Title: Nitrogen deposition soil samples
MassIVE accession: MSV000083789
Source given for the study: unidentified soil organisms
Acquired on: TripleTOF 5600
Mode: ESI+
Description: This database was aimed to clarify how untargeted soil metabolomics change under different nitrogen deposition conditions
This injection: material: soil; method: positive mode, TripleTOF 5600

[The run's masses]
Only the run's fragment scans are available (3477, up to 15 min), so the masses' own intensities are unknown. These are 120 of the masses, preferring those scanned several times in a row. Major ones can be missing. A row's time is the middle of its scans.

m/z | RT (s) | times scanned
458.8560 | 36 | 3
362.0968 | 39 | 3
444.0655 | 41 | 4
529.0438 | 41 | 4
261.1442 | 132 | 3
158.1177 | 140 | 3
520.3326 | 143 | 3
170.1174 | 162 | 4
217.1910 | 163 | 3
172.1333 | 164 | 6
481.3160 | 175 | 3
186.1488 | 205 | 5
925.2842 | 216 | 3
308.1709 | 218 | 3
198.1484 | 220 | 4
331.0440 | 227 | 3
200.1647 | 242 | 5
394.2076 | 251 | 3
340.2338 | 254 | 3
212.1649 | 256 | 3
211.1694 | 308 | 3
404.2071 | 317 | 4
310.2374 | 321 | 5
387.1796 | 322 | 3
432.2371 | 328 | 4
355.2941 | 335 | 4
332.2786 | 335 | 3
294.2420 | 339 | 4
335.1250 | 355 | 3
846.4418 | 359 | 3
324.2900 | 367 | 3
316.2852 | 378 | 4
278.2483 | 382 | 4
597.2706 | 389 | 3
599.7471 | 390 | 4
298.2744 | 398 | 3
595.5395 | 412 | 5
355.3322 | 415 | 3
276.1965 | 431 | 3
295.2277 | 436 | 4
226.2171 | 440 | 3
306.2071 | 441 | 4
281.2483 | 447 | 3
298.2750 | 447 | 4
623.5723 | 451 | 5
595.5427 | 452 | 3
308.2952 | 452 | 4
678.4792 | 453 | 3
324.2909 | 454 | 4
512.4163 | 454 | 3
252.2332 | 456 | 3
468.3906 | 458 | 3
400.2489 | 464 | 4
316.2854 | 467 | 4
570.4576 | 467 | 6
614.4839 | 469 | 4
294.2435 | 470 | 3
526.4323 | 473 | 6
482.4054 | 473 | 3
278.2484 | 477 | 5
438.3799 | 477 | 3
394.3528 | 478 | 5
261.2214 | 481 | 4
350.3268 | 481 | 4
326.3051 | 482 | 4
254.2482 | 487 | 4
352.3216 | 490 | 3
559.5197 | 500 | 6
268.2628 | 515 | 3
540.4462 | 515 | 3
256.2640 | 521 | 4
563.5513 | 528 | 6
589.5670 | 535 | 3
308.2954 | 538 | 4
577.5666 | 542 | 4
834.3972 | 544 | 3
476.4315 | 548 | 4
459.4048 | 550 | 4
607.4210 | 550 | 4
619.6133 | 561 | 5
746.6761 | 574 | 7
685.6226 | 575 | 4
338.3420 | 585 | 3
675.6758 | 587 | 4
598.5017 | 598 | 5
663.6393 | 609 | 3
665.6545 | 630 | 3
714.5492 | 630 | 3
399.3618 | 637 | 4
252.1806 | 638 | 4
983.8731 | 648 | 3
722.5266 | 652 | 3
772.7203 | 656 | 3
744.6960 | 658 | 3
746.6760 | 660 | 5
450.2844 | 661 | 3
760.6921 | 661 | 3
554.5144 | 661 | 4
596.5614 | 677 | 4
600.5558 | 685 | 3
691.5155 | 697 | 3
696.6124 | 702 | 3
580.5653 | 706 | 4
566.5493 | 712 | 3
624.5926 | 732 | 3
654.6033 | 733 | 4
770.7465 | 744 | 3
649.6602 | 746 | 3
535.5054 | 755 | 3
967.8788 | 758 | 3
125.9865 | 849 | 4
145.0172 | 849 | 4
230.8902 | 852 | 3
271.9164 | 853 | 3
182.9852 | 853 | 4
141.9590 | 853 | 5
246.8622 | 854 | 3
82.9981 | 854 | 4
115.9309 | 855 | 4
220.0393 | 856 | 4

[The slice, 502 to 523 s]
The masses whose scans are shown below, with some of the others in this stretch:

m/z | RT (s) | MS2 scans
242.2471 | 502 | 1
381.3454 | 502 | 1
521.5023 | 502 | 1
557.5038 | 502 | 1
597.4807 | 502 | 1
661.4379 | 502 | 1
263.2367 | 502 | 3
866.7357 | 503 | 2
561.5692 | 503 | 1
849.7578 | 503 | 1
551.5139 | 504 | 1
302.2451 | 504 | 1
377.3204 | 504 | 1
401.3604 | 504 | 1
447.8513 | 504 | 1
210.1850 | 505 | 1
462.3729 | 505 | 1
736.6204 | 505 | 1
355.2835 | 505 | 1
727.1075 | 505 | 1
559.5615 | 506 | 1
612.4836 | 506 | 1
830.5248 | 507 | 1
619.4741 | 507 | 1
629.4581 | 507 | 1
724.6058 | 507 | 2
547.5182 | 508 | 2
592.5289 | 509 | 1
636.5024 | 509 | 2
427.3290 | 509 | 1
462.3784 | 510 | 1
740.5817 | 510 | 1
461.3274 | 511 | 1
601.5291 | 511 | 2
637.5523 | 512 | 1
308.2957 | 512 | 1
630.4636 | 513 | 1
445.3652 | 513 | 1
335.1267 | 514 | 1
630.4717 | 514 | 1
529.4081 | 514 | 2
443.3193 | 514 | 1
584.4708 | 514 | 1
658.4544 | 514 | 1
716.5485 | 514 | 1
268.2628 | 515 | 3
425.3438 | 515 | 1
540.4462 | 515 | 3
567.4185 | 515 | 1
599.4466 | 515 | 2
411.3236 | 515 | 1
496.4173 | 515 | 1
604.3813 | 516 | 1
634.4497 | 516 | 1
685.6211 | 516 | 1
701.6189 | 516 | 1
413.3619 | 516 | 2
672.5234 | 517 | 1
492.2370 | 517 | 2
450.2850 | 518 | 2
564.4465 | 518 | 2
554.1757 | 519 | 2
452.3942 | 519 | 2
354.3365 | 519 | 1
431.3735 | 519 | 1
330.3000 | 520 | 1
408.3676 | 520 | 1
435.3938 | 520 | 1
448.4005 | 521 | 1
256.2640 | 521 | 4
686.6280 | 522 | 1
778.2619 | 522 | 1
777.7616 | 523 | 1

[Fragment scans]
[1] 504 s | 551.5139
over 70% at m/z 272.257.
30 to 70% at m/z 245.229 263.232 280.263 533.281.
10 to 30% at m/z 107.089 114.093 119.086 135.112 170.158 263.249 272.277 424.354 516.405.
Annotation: Formula candidates: C34H67N2O3+ 0.51. If right, neutral C34H66N2O3, [M+H]+. If C34H67N2O3+: assigned product ions: 280.263 C18H34NO+, 272.257 C16H34NO2+, 263.249 C17H31N2+, 263.232 C13H31N2O3+, 245.229 C18H29+, 135.112 C5H15N2O2+.

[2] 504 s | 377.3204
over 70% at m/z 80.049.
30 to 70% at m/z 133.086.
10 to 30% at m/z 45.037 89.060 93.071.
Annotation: Low-mass fragments fit 93.071 C7H9+, 89.060 C4H9O2+.

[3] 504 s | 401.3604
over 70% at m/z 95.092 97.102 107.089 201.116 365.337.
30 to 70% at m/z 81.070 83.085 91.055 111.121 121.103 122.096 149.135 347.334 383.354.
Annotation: Mass differences fit 2 H2O to 365.337. Best ion formula, uncertain: C24H49O4+. A better scan would help confirm this.

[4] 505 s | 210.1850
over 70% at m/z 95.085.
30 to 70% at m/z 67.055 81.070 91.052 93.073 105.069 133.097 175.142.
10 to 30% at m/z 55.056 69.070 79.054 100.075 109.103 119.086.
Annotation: Fragment formulas: 95.085 C7H11+, 67.055 C5H7+. Best ion formula, uncertain: C13H24NO+.
Candidates, with the chance of each:
0.13 Labienoxime, C=CC(C)=CCC(C)(C)C(=NO)C(C)C as [M+H]+
0.08 CC(C)=CCCC(C)=CCCC(C)=NO as [M+H]+
0.05 CCC(=NO)C1CC2(C)CCC1C2(C)C as [M+H]+
0.03 CC12CCC(C(N)(CCCO)C1)C(C)(C)O2 as [M+H-H2O]+
0.71 none of these

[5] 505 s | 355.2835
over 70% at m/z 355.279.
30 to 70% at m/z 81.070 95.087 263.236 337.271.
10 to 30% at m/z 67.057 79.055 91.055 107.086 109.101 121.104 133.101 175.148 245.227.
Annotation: Low-mass fragments fit 107.086 C8H11+, 91.055 C7H7+, 81.070 C6H9+, 79.055 C6H7+.

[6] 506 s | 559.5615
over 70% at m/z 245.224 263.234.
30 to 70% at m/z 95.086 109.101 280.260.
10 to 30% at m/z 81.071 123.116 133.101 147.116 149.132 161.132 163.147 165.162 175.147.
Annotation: Low-mass fragments fit 95.086 C7H11+, 81.071 C6H9+.

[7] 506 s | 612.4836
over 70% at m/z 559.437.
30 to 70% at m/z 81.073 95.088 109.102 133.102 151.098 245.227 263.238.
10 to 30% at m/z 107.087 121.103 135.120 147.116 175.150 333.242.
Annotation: Peaks explained: 559.437 C35H59O5+, 263.238 C18H31O+. Best ion formula, uncertain: C35H66NO7+.
Candidates for C35H62O7 [M+NH4]+, with the chance of each:
0.14 mosin B, CCCCCCCCCCCCC(O)C1CCC(C(O)CCCCCC(=O)CCCCC(O)CC2=CC(C)OC2=O)O1
0.04 Annonacinone, CCCCCCCCCCCCC(O)C1CCC(C(O)CCCCC(=O)CCCCCC(O)CC2=CC(C)OC2=O)O1
0.82 none of these

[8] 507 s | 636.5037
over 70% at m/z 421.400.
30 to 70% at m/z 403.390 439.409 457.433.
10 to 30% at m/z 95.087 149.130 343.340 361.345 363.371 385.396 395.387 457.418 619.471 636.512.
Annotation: Ion formula C34H70NO9+; adduct and structure open. A better scan would help confirm this.

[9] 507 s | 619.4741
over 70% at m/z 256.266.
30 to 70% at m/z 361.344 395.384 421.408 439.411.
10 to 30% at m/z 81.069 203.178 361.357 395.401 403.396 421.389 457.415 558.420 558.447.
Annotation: Mass differences fit C6H12O6 to 439.411. Best ion formula, uncertain: C34H67O9+. A better scan would help confirm this.

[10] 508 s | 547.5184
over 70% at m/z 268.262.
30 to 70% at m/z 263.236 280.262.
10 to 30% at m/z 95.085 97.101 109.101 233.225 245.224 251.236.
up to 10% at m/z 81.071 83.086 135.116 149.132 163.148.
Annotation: Formula candidates: C35H67N2O2+ 0.53. If C35H67N2O2+: assigned product ions: 268.262 C17H34NO+, 263.236 C18H31O+.

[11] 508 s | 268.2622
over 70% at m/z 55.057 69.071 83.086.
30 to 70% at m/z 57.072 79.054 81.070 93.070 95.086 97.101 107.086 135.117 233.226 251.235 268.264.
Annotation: Assigned product ions: 83.086 C6H11+, 69.071 C5H9+. Ion formula C17H34NO+; adduct and structure open.

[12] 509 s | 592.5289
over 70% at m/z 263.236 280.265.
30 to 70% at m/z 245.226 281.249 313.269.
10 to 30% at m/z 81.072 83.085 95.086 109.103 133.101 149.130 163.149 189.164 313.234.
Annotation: Low-mass fragments fit 163.149 C12H19+, 83.085 C6H11+.

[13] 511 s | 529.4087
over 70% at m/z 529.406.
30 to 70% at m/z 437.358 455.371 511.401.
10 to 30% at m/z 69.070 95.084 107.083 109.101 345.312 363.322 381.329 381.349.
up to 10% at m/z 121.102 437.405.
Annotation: Mass differences fit H2O to 511.401. Best ion formula, uncertain: C30H57O7+. A better scan would help confirm this.

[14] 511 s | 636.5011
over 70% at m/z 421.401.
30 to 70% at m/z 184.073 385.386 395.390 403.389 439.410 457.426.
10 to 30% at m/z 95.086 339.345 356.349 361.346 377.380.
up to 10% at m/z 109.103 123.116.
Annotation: Low-mass fragments fit 109.103 C8H13+, 95.086 C7H11+.

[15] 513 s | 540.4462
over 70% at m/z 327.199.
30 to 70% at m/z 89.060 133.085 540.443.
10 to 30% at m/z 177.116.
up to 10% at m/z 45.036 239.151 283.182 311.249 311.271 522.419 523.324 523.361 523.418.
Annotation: Fragments: 523.418 C28H59O8+, 327.199 C14H31O8+. [M+NH4]+ of C28H58O8; a weak lead is CCCCCCCCCCCCCCOCCOCCOCCOCCOCCOCCOCCO or something close to it.

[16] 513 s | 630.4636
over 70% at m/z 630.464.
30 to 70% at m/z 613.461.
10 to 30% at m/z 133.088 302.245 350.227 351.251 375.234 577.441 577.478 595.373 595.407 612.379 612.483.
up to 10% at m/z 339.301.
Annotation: No confident match or formula.

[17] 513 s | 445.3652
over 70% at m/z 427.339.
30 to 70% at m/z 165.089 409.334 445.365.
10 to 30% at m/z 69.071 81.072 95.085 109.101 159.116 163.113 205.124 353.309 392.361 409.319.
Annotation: Low-mass fragments fit 109.101 C8H13+, 69.071 C5H9+.

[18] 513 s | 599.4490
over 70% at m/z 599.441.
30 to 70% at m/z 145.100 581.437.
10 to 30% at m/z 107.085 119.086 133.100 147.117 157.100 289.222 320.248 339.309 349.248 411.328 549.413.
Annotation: Mass differences fit H2O to 581.437. Low-mass fragments fit 147.117 C11H15+, 119.086 C9H11+.

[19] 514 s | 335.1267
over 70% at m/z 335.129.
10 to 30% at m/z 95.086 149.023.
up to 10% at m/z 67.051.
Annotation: Best ion formula, uncertain: C19H20NaO4+.

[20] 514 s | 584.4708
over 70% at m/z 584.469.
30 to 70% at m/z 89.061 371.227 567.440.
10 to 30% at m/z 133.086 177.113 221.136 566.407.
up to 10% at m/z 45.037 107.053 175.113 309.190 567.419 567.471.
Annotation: Assigned product ions: 371.227 C16H35O9+, 177.113 C8H17O4+, 133.086 C6H13O3+. Ion C30H66NO9+, likely [M+NH4]+ of C30H62O9; structure open.
Candidates for C30H62O9 [M+NH4]+, with the chance of each:
0.43 CCCCCCCCCCCCCCOCCOCCOCCOCCOCCOCCOCCOCCO
0.05 CCCCCCCCCCCCC(C)OCCOCCOCCOCCOCCOCCOCCOCCO (in silico)
0.52 none of these

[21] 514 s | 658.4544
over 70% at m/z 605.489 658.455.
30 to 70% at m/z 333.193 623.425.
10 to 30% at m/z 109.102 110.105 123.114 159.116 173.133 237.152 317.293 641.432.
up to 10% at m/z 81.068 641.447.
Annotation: Mass differences fit NH3 to 641.432. Low-mass fragments fit 109.102 C8H13+.

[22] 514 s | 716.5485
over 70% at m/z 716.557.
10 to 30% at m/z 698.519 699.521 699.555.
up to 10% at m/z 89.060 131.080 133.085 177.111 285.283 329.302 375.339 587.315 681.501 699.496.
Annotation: Mass differences fit NH3 to 699.521. Low-mass fragments fit 89.060 C4H9O2+.

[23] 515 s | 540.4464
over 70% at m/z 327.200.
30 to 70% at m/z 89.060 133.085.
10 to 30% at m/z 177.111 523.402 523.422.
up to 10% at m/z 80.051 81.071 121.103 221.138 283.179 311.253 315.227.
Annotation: Mass differences fit NH3 to 523.422. Fragment formulas: 523.422 C28H59O8+, 327.200 C14H31O8+. Ion C28H62NO8+, likely [M+NH4]+ of C28H58O8; structure open.
Candidates for C28H58O8 [M+NH4]+, with the chance of each:
0.26 CCCCCCCCCCCCCCOCCOCCOCCOCCOCCOCCOCCO
0.06 CCCCCCCCCCCCC(C)OCCOCCOCCOCCOCCOCCOCCO (in silico)
0.68 none of these

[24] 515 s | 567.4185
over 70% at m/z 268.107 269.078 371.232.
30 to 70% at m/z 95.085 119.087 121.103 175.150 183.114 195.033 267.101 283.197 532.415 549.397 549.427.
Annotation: Low-mass fragments fit 121.103 C9H13+.

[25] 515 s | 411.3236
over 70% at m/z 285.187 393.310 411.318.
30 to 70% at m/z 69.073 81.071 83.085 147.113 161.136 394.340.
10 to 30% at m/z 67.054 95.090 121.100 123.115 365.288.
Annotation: Low-mass fragments fit 83.085 C6H11+, 81.071 C6H9+.

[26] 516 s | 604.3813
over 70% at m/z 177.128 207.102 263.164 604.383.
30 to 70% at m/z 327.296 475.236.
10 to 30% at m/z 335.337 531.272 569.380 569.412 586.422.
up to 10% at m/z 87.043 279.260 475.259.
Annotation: Ion formula C34H54NO8+; adduct and structure open.

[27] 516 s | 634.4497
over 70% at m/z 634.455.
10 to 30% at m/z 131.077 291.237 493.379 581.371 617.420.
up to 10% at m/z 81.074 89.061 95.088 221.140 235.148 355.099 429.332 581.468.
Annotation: Mass differences fit NH3 to 617.420. Low-mass fragments fit 89.061 C4H9O2+.

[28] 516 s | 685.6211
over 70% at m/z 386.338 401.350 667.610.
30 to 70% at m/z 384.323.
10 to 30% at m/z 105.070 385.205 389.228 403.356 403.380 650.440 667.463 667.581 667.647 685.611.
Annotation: Mass differences fit H2O to 667.610. Assigned product ions: 667.610 C44H79N2O2+, 403.356 C27H47O2+, 401.350 C26H45N2O+, 384.323 C26H42NO+, 105.070 C8H9+. Ion C44H81N2O3+, likely [M+H]+ of C44H80N2O3; structure open.
Candidates for C44H80N2O3 [M+H]+, with the chance of each:
0.22 CCCCCCCCCCCCCCCCCC(=O)NCc1cccc(CNC(=O)CCCCCCCCCCC(O)CCCCCC)c1
0.03 CCCCCCCCCCCCCCCCCC(=O)NCc1cccc(CNC(=O)CCCCCCCCCCCCCCCCCO)c1 (in silico)
0.75 none of these

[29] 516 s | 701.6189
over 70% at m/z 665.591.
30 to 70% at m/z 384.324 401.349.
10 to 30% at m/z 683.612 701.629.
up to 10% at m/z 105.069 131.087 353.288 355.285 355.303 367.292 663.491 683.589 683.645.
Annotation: Mass differences fit H2O to 683.612. Best ion formula, uncertain: C44H81N2O4+. Class: Fatty Acyls.

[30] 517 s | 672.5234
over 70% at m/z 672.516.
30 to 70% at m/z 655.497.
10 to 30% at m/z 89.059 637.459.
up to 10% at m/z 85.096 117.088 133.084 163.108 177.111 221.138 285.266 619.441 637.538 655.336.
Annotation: Mass differences fit NH3 to 655.497. Low-mass fragments fit 89.059 C4H9O2+.

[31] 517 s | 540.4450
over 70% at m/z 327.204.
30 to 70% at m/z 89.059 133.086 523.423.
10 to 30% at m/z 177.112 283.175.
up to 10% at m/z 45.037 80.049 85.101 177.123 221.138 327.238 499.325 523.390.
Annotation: Peaks explained: 523.423 C28H59O8+, 327.204 C14H31O8+, 283.175 C12H27O7+, 85.101 C6H13+. Ion C28H62NO8+, likely [M+NH4]+ of C28H58O8; structure open.
Candidates for C28H58O8 [M+NH4]+, with the chance of each:
0.26 CCCCCCCCCCCCCCOCCOCCOCCOCCOCCOCCOCCO
0.06 CCCCCCCCCCCCC(C)OCCOCCOCCOCCOCCOCCOCCO (in silico)
0.68 none of these

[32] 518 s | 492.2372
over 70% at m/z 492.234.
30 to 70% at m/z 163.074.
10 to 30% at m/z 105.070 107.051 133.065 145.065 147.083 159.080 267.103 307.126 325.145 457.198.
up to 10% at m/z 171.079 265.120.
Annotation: Mass differences fit H2O + NH3 to 457.198. Fragment formulas: 267.103 C17H15O3+, 163.074 C10H11O2+, 145.065 C10H9O+, 133.065 C9H9O+, 107.051 C7H7O+, 105.070 C8H9+. Ion C29H34NO6+, likely [M+NH4]+ of C29H30O6; structure open.
Candidates for C29H30O6 [M+NH4]+, with the chance of each:
0.09 c1ccc(OCC2CO2)c(Cc2cccc(Cc3ccccc3OCC3CO3)c2OCC2CO2)c1
0.06 CC(c1ccc(OCC2CO2)cc1)(c1ccc(OCC2CO2)cc1)c1ccc(OCC2CO2)cc1
0.04 c1cc(OCC2CO2)ccc1Cc1ccc(Cc2ccc(OCC3CO3)cc2)c(OCC2CO2)c1
0.81 none of these

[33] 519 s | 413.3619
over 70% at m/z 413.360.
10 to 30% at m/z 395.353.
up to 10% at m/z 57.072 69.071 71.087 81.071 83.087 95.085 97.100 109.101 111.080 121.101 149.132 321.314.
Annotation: Fragments: 395.353 C25H47O3+, 321.314 C22H41O+, 97.100 C7H13+, 95.085 C7H11+. Ion formula C25H49O4+; adduct and structure open.

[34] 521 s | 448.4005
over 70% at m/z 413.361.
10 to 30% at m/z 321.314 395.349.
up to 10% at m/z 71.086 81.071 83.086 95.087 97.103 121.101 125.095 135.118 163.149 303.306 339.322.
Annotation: Peaks explained: 413.361 C25H49O4+, 321.314 C22H41O+, 303.306 C22H39+, 135.118 C10H15+, 95.087 C7H11+, 83.086 C6H11+. A weak lead: MG 22:0;O, C25H50O5, [M+NH4]+.

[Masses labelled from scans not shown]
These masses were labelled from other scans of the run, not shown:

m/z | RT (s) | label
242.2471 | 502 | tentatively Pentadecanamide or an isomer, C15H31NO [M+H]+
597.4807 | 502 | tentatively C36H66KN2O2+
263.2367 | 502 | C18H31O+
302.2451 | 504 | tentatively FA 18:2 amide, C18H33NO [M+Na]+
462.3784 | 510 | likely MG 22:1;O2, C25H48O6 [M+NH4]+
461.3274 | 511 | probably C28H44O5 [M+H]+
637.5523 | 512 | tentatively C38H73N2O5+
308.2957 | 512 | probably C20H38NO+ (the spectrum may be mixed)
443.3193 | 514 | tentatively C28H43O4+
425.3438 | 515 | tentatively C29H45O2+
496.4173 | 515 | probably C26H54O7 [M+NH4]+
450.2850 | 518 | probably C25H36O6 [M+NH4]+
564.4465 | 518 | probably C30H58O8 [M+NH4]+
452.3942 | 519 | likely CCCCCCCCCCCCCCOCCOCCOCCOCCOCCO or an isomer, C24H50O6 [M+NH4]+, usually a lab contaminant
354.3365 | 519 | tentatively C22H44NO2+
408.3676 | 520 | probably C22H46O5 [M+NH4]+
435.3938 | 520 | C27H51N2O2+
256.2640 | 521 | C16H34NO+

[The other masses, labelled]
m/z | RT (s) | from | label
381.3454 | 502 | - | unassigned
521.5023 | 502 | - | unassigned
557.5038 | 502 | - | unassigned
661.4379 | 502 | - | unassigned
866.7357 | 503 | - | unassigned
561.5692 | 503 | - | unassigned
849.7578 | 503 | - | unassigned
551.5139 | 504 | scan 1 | unassigned
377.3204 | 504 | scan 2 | unassigned
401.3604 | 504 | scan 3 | tentatively C24H49O4+
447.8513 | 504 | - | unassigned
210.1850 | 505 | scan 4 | tentatively C13H24NO+
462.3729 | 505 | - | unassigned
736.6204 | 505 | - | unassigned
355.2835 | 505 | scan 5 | unassigned
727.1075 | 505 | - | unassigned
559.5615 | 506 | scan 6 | unassigned
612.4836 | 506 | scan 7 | tentatively C35H66NO7+
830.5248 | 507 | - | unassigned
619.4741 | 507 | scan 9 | tentatively C34H67O9+
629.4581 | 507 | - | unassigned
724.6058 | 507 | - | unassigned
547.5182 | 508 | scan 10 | unassigned
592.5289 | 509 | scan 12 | unassigned
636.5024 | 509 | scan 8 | probably C34H70NO9+
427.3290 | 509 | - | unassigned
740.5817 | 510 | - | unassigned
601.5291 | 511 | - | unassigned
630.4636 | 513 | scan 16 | unassigned
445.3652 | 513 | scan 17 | unassigned
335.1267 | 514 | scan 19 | tentatively C19H20NaO4+
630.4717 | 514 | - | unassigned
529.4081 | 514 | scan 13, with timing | probably [M+H-H2O]+ of the molecule that gives 564.4465 (C30H58O8)
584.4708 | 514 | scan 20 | probably C30H62O9 [M+NH4]+
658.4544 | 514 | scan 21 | unassigned
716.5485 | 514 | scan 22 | unassigned
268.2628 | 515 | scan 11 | C17H34NO+
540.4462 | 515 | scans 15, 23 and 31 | tentatively CCCCCCCCCCCCCCOCCOCCOCCOCCOCCOCCOCCO or an isomer, C28H58O8 [M+NH4]+, usually a lab contaminant
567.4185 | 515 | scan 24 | unassigned
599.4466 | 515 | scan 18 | unassigned
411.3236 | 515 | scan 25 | unassigned
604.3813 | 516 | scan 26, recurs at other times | C34H54NO8+ (perhaps background, or a peak's tail)
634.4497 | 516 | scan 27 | unassigned
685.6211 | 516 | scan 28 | probably C44H80N2O3 [M+H]+
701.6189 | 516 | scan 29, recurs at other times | tentatively C44H81N2O4+ (perhaps background, or a peak's tail)
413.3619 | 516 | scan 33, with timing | probably [M+H-H2O]+ of the molecule that gives 448.4005 (tentatively MG 22:0;O)
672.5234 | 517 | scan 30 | unassigned
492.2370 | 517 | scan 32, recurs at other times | probably C29H30O6 [M+NH4]+ (perhaps background, or a peak's tail)
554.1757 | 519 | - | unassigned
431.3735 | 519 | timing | probably [M+H]+ of the molecule that gives 448.4005 (tentatively MG 22:0;O)
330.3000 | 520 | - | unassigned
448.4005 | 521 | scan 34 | tentatively MG 22:0;O, C25H50O5 [M+NH4]+
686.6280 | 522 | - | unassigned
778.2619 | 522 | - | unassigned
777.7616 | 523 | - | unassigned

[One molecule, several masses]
- At 518 s, 2 masses probably come from one molecule, C30H58O8: 564.4465 [M+NH4]+ and 529.4081 [M+H-H2O]+.
- At 521 s, 3 masses probably come from one molecule, tentatively MG 22:0;O (C25H50O5): 448.4005 [M+NH4]+, 431.3735 [M+H]+ and 413.3619 [M+H-H2O]+.